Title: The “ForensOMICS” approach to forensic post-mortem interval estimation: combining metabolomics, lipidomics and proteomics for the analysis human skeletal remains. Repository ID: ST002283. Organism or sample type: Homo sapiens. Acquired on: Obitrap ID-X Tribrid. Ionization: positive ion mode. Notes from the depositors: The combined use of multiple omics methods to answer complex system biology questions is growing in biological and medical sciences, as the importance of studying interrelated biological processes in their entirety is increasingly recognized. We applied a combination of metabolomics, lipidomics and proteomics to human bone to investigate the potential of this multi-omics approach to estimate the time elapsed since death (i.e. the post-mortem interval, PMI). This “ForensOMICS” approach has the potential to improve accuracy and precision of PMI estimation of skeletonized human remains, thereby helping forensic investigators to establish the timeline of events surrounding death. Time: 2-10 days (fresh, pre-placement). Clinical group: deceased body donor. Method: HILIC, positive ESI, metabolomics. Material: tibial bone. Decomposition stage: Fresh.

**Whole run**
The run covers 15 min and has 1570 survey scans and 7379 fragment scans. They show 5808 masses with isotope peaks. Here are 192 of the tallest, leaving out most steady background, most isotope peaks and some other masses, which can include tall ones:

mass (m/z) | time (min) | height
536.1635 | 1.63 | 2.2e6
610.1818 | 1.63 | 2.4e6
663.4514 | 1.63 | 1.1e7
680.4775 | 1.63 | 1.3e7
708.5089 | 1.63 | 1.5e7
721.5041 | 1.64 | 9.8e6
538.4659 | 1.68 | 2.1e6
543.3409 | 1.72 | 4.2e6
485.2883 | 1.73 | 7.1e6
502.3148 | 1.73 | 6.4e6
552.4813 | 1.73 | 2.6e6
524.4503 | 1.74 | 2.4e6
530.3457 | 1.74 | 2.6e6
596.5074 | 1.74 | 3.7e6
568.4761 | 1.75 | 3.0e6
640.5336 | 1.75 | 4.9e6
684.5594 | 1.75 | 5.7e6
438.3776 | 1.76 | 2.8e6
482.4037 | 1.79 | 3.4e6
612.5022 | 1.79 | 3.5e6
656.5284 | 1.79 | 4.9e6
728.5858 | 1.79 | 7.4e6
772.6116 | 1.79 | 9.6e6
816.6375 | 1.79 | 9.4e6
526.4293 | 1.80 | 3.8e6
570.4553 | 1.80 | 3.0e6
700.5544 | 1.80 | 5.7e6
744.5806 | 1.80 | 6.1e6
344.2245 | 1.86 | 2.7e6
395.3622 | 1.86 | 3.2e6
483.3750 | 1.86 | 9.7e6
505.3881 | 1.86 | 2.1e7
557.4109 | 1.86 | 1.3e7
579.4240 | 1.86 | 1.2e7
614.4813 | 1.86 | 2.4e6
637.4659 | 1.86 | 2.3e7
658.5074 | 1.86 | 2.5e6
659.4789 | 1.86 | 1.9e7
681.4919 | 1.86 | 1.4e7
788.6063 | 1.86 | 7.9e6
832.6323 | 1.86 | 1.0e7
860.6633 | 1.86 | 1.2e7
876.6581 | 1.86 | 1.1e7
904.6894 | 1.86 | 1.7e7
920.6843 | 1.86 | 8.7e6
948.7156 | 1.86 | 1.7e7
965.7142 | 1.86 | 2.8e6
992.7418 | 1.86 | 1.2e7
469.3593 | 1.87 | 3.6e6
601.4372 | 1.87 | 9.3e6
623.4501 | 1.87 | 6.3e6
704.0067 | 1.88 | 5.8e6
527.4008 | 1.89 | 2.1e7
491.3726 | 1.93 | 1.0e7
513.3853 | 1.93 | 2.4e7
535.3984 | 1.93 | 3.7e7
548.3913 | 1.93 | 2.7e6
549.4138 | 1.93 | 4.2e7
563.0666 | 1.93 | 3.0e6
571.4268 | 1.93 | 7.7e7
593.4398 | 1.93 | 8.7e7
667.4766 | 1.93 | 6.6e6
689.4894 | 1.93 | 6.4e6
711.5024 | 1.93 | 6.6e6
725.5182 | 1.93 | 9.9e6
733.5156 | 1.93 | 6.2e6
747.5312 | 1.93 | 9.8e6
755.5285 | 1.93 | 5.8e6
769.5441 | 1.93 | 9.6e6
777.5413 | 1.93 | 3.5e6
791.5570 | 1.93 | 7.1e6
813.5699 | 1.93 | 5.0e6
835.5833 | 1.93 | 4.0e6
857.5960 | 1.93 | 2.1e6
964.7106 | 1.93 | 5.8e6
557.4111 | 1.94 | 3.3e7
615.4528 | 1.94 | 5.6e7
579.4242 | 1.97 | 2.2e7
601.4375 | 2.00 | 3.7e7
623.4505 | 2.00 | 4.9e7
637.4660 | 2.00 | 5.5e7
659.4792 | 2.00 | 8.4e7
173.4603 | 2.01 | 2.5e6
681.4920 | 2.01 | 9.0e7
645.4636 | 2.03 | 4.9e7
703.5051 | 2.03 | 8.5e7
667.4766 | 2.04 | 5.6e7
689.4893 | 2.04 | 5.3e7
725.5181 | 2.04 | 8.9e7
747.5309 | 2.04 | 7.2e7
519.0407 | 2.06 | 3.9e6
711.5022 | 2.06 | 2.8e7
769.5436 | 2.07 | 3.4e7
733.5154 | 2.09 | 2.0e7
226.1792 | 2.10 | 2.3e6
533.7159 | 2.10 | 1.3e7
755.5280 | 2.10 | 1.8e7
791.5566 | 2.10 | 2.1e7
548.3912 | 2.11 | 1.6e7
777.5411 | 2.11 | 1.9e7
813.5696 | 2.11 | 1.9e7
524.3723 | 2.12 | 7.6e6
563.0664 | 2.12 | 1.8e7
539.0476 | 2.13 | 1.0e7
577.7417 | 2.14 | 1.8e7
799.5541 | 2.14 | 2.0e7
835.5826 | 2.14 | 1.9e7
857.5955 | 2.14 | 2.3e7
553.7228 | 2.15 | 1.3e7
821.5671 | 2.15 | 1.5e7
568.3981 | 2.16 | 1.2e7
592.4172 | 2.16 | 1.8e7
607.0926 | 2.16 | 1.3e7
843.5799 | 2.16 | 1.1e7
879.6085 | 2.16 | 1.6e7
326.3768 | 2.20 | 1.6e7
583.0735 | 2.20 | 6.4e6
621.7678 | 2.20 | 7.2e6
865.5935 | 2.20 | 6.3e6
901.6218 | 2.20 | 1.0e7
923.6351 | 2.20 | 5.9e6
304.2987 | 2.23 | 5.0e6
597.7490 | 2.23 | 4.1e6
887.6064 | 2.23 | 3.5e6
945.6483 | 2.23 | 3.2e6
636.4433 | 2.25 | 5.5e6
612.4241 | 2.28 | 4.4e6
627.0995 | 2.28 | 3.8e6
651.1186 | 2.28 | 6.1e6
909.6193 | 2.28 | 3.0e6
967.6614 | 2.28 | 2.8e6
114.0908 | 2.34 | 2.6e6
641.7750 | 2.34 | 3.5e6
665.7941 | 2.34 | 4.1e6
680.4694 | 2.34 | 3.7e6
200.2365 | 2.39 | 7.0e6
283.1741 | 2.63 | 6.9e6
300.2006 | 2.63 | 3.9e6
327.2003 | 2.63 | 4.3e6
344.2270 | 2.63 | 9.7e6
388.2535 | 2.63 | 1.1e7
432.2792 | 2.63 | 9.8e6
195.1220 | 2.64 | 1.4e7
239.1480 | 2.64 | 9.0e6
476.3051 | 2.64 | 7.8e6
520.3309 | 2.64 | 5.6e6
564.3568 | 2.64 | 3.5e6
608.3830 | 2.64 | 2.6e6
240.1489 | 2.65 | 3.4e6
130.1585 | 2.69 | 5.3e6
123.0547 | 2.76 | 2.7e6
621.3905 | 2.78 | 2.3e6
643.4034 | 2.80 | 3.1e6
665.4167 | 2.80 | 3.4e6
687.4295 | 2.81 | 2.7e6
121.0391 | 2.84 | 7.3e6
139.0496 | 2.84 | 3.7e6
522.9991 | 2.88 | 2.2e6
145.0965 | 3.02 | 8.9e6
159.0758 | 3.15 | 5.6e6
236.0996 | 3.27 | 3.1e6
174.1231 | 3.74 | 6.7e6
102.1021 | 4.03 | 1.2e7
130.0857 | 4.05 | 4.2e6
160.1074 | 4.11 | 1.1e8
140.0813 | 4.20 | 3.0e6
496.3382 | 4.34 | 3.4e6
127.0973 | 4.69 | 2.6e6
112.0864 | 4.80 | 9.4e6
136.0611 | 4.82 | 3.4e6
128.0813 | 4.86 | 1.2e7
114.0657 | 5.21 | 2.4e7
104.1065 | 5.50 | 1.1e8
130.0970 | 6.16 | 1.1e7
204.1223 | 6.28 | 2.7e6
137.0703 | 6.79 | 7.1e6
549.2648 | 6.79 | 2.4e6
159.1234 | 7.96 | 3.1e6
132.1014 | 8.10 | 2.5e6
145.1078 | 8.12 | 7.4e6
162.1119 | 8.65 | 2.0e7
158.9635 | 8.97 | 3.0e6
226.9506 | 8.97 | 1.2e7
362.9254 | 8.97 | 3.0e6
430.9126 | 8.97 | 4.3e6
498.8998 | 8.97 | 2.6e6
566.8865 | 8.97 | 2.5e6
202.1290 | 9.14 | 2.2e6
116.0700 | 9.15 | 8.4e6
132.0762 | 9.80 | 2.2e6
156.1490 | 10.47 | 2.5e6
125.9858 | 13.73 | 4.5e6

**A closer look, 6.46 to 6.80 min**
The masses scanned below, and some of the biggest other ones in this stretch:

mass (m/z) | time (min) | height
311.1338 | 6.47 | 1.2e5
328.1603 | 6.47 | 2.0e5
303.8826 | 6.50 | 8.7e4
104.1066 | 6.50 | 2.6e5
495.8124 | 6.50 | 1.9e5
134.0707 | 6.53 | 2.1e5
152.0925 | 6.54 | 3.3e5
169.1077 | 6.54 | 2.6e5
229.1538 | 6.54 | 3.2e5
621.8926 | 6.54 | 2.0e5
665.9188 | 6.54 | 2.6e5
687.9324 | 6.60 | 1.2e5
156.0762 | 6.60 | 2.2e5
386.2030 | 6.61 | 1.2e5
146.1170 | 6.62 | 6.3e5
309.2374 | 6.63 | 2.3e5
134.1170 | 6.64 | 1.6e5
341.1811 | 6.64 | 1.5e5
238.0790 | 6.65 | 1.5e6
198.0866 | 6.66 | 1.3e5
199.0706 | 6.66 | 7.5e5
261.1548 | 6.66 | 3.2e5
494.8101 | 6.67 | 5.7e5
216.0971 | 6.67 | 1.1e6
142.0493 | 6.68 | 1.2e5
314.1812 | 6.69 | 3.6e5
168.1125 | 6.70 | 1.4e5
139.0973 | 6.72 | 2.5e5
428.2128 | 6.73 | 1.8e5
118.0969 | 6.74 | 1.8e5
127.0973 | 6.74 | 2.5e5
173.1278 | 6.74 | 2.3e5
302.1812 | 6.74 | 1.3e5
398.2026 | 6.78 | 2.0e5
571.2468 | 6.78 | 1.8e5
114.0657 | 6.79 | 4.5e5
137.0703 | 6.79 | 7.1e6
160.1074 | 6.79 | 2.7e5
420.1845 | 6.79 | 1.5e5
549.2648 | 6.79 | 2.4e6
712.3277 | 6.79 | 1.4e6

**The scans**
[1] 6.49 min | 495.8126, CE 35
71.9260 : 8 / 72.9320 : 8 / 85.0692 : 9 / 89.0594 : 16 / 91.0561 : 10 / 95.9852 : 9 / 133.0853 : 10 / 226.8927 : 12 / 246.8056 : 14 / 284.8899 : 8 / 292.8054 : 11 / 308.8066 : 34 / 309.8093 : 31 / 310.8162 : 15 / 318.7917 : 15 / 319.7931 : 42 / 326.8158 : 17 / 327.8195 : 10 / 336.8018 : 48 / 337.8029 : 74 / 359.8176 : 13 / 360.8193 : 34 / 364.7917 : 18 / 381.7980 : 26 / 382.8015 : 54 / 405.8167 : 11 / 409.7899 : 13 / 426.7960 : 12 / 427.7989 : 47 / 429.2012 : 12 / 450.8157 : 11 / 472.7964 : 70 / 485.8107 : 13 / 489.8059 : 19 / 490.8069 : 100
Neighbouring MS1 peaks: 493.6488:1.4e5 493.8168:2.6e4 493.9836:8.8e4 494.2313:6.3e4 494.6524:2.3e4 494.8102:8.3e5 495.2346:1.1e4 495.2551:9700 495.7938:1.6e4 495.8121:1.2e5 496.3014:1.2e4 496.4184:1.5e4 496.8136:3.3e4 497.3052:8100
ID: Likely inorganic or metal-containing ion.

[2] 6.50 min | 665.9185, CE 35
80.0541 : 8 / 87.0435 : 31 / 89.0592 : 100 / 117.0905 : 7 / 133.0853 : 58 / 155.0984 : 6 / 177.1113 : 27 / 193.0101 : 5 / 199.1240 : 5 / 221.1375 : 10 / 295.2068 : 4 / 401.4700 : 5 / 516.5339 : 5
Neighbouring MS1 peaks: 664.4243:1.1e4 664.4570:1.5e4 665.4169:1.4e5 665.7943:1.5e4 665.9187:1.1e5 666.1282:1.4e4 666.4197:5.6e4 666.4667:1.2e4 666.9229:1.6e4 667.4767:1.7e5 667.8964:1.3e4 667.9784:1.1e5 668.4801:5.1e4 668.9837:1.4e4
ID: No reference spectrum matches. No confident formula. The spectrum may be mixed.

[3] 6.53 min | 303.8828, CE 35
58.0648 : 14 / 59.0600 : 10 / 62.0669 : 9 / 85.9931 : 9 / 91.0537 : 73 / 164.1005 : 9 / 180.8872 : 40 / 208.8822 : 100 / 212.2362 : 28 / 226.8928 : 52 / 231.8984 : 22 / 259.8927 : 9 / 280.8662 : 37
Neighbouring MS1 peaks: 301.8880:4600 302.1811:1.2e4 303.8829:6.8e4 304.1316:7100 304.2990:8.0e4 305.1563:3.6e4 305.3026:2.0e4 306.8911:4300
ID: Likely inorganic or metal-containing ion. This scan alone may not settle the call. The spectrum may be mixed.

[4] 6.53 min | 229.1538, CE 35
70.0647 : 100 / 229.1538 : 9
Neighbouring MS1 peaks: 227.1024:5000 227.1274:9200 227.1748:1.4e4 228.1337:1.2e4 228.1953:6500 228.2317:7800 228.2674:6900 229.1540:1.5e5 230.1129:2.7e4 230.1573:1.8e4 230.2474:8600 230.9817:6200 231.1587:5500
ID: Ion formula probably C11H21N2O3+.
Peak formulas, by exact mass:
- 70.0647 = C4H8N+ loss of C7H13NO3
- 229.1538 = C11H21N2O3+ (precursor)
Ranked candidates for C11H20N2O3 [M+H]+:
- Pro-ile, CCC(C)C(NC(=O)C1CCCN1)C(=O)O (0.18)
- not listed (0.82)

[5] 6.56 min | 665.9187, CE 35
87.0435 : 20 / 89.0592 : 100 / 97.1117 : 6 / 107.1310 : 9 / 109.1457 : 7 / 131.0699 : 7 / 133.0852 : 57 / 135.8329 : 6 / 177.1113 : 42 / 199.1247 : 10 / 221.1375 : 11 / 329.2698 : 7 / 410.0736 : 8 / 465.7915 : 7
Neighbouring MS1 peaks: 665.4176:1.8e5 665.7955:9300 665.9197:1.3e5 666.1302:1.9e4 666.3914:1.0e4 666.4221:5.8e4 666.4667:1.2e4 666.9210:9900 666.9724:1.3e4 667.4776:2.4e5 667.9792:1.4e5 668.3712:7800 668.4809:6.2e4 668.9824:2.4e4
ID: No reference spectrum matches. No confident formula. The spectrum may be mixed.

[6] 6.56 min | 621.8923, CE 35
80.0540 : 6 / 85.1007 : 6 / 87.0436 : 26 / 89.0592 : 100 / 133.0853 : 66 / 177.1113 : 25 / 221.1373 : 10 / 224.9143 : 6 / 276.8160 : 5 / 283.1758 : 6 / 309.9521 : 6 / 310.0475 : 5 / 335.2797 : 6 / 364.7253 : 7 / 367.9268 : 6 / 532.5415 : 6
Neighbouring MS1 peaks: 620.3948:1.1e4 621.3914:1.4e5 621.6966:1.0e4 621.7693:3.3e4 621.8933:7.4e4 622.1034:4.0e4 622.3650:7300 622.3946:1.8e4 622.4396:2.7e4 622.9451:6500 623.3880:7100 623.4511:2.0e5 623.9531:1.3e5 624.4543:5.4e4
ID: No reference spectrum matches. No confident formula. The spectrum may be mixed.

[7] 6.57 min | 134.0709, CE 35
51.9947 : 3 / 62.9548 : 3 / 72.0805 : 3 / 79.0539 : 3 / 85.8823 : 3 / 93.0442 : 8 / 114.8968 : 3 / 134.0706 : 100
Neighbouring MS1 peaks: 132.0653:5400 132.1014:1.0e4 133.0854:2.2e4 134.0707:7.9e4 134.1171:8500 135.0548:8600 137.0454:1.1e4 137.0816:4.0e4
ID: Ion formula probably C7H8N3+.

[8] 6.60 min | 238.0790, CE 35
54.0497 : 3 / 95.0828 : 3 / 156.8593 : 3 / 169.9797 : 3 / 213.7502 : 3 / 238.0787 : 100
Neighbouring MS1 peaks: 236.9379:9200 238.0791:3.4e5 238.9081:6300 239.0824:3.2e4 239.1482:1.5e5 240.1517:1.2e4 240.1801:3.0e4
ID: Ion formula C8H13N3NaO4+; adduct and structure open. Another ion of the same compound would help confirm this.

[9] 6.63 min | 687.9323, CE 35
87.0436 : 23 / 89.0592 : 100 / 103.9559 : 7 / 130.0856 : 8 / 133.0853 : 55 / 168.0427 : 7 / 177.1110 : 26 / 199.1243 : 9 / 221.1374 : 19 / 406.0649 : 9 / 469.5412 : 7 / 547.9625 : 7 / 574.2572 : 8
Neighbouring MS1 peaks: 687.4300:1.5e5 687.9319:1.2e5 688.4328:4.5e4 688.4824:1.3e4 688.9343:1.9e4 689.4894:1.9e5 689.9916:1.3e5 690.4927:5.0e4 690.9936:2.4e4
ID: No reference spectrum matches. No confident formula. The spectrum may be mixed.

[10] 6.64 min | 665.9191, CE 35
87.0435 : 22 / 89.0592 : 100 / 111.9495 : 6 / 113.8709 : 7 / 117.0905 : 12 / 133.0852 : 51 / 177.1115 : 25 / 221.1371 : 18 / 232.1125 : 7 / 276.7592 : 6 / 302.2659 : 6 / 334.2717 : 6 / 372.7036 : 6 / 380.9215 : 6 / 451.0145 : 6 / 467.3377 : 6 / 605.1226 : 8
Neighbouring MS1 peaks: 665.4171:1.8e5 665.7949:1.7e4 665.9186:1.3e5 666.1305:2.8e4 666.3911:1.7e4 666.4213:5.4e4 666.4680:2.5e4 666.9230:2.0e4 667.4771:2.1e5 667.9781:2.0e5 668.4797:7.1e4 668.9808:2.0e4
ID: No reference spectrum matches. No confident formula. The spectrum may be mixed.

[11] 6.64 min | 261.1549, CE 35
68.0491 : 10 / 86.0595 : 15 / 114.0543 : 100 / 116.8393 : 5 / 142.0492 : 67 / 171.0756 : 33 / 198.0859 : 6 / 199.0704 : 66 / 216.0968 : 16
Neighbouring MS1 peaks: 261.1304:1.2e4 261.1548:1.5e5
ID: Ion formula probably C10H21N4O4+. Likely class: Carboxylic acids and derivatives.
Peak formulas, by exact mass:
- 68.0491 = C4H6N+ loss of C6H15N3O4
- 86.0595 = C4H8NO+ loss of C6H13N3O3
- 114.0543 = C5H8NO2+ loss of C5H13N3O2
- 142.0492 = C6H8NO3+ loss of C4H13N3O
- 171.0756 = C7H11N2O3+ loss of C3H10N2O
- 198.0859 = C8H12N3O3+
- 216.0968 = C8H14N3O4+ loss of C2H7N

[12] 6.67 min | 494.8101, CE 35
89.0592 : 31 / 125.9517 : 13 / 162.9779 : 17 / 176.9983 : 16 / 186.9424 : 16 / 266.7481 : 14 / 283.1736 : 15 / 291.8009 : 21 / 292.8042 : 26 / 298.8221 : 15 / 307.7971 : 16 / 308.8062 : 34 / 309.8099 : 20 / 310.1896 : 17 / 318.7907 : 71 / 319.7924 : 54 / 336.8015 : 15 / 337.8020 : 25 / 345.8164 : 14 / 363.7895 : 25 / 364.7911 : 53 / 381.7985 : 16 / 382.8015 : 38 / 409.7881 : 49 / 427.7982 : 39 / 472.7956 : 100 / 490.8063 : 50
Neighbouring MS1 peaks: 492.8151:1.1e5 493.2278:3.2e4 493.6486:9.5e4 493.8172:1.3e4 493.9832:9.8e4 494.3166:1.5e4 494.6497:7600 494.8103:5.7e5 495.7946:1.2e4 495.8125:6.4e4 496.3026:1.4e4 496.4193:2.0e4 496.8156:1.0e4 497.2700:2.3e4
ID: Likely inorganic or metal-containing ion.

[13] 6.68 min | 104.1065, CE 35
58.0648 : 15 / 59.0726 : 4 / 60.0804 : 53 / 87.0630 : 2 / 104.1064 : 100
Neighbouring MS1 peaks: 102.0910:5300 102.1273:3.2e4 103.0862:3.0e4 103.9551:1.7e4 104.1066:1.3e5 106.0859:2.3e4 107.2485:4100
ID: [M]+ of C5H14NO; best candidate, uncertain: Choline, C[N+](C)(C)CCO. Likely class: Organonitrogen compounds.
Peak formulas, by exact mass:
- 58.0648 = C3H8N+ loss of C2H6O
- 60.0804 = C3H10N+ loss of C2H4O
- 104.1064 = C5H14NO+ (precursor)
Ranked candidates for C5H14NO [M]+:
- Choline, C[N+](C)(C)CCO (0.58)
- not listed (0.42)

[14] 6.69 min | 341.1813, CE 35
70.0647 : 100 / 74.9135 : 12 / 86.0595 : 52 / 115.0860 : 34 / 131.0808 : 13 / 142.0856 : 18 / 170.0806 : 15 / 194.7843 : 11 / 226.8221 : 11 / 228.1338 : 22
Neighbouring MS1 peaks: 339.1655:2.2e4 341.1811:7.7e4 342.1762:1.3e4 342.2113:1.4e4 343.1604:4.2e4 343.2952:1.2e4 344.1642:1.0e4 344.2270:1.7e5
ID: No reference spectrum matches. No confident formula.

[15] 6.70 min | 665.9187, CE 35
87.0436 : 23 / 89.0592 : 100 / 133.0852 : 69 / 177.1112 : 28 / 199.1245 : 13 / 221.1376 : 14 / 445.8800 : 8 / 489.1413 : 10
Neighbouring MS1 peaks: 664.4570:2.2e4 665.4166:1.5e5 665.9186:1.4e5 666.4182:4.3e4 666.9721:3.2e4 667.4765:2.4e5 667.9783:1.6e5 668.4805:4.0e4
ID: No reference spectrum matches. No confident formula. The spectrum may be mixed.

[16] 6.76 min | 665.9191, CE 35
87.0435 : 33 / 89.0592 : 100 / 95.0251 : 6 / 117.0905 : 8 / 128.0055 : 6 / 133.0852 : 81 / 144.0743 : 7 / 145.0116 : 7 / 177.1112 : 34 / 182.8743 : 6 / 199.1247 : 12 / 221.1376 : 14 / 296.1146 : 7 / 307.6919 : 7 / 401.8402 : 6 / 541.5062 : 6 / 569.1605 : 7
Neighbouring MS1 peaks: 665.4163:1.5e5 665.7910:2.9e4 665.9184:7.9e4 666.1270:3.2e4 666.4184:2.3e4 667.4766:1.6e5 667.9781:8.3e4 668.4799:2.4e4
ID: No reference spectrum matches. No confident formula. The spectrum may be mixed.

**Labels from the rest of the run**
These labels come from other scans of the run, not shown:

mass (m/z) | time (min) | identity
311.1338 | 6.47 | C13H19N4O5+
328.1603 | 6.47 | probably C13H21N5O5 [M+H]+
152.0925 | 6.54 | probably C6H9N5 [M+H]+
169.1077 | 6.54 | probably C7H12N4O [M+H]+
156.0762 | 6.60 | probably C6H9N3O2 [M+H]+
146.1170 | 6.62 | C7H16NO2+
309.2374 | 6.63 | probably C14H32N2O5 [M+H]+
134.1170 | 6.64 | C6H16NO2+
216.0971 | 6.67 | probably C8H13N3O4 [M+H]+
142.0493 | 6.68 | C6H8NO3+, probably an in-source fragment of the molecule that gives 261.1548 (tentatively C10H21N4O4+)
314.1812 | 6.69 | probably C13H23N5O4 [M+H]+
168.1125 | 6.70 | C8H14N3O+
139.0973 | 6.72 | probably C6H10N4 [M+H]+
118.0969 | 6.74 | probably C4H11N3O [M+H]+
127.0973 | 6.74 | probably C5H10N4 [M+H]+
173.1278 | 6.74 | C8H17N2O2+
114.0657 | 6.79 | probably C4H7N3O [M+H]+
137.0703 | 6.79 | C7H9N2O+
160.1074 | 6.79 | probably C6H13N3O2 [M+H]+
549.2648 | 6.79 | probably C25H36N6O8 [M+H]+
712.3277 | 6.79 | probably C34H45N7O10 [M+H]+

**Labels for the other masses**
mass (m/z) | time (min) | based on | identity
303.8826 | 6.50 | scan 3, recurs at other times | probably an inorganic or metal-containing ion (perhaps background, or a peak's tail)
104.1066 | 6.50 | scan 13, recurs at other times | tentatively Choline, C5H14NO [M]+ (perhaps background, or a peak's tail)
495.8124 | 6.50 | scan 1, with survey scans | probably an isotope peak of 494.8102
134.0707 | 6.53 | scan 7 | tentatively C7H8N3+
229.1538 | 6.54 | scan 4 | tentatively C11H21N2O3+
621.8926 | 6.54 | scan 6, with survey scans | probably an isotope peak of 621.3909
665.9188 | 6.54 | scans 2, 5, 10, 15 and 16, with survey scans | probably an isotope peak of 665.4171
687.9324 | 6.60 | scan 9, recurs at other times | no label (perhaps background, or a peak's tail)
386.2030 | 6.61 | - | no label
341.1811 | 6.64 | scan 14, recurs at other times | no label (perhaps background, or a peak's tail)
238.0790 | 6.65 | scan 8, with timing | probably [M+Na]+ of the molecule that gives 216.0971 (C8H13N3O4)
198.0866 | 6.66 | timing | probably [M+H-H2O]+ of the molecule that gives 216.0971 (C8H13N3O4)
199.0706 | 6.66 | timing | probably [M+H-NH3]+ of the molecule that gives 216.0971 (C8H13N3O4)
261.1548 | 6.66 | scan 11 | tentatively C10H21N4O4+
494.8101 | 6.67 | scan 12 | probably an inorganic or metal-containing ion
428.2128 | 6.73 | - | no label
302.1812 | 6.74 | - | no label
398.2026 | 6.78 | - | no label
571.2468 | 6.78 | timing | probably [M+Na]+ of the molecule that gives 549.2648 (C25H36N6O8)
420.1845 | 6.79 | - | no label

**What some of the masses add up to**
- At 6.67 min, 4 masses probably come from one molecule, C8H13N3O4: 216.0971 [M+H]+, 238.0790 [M+Na]+, 198.0866 [M+H-H2O]+ and 199.0706 [M+H-NH3]+.
- At 6.79 min, 2 masses probably come from one molecule, C25H36N6O8: 549.2648 [M+H]+ and 571.2468 [M+Na]+.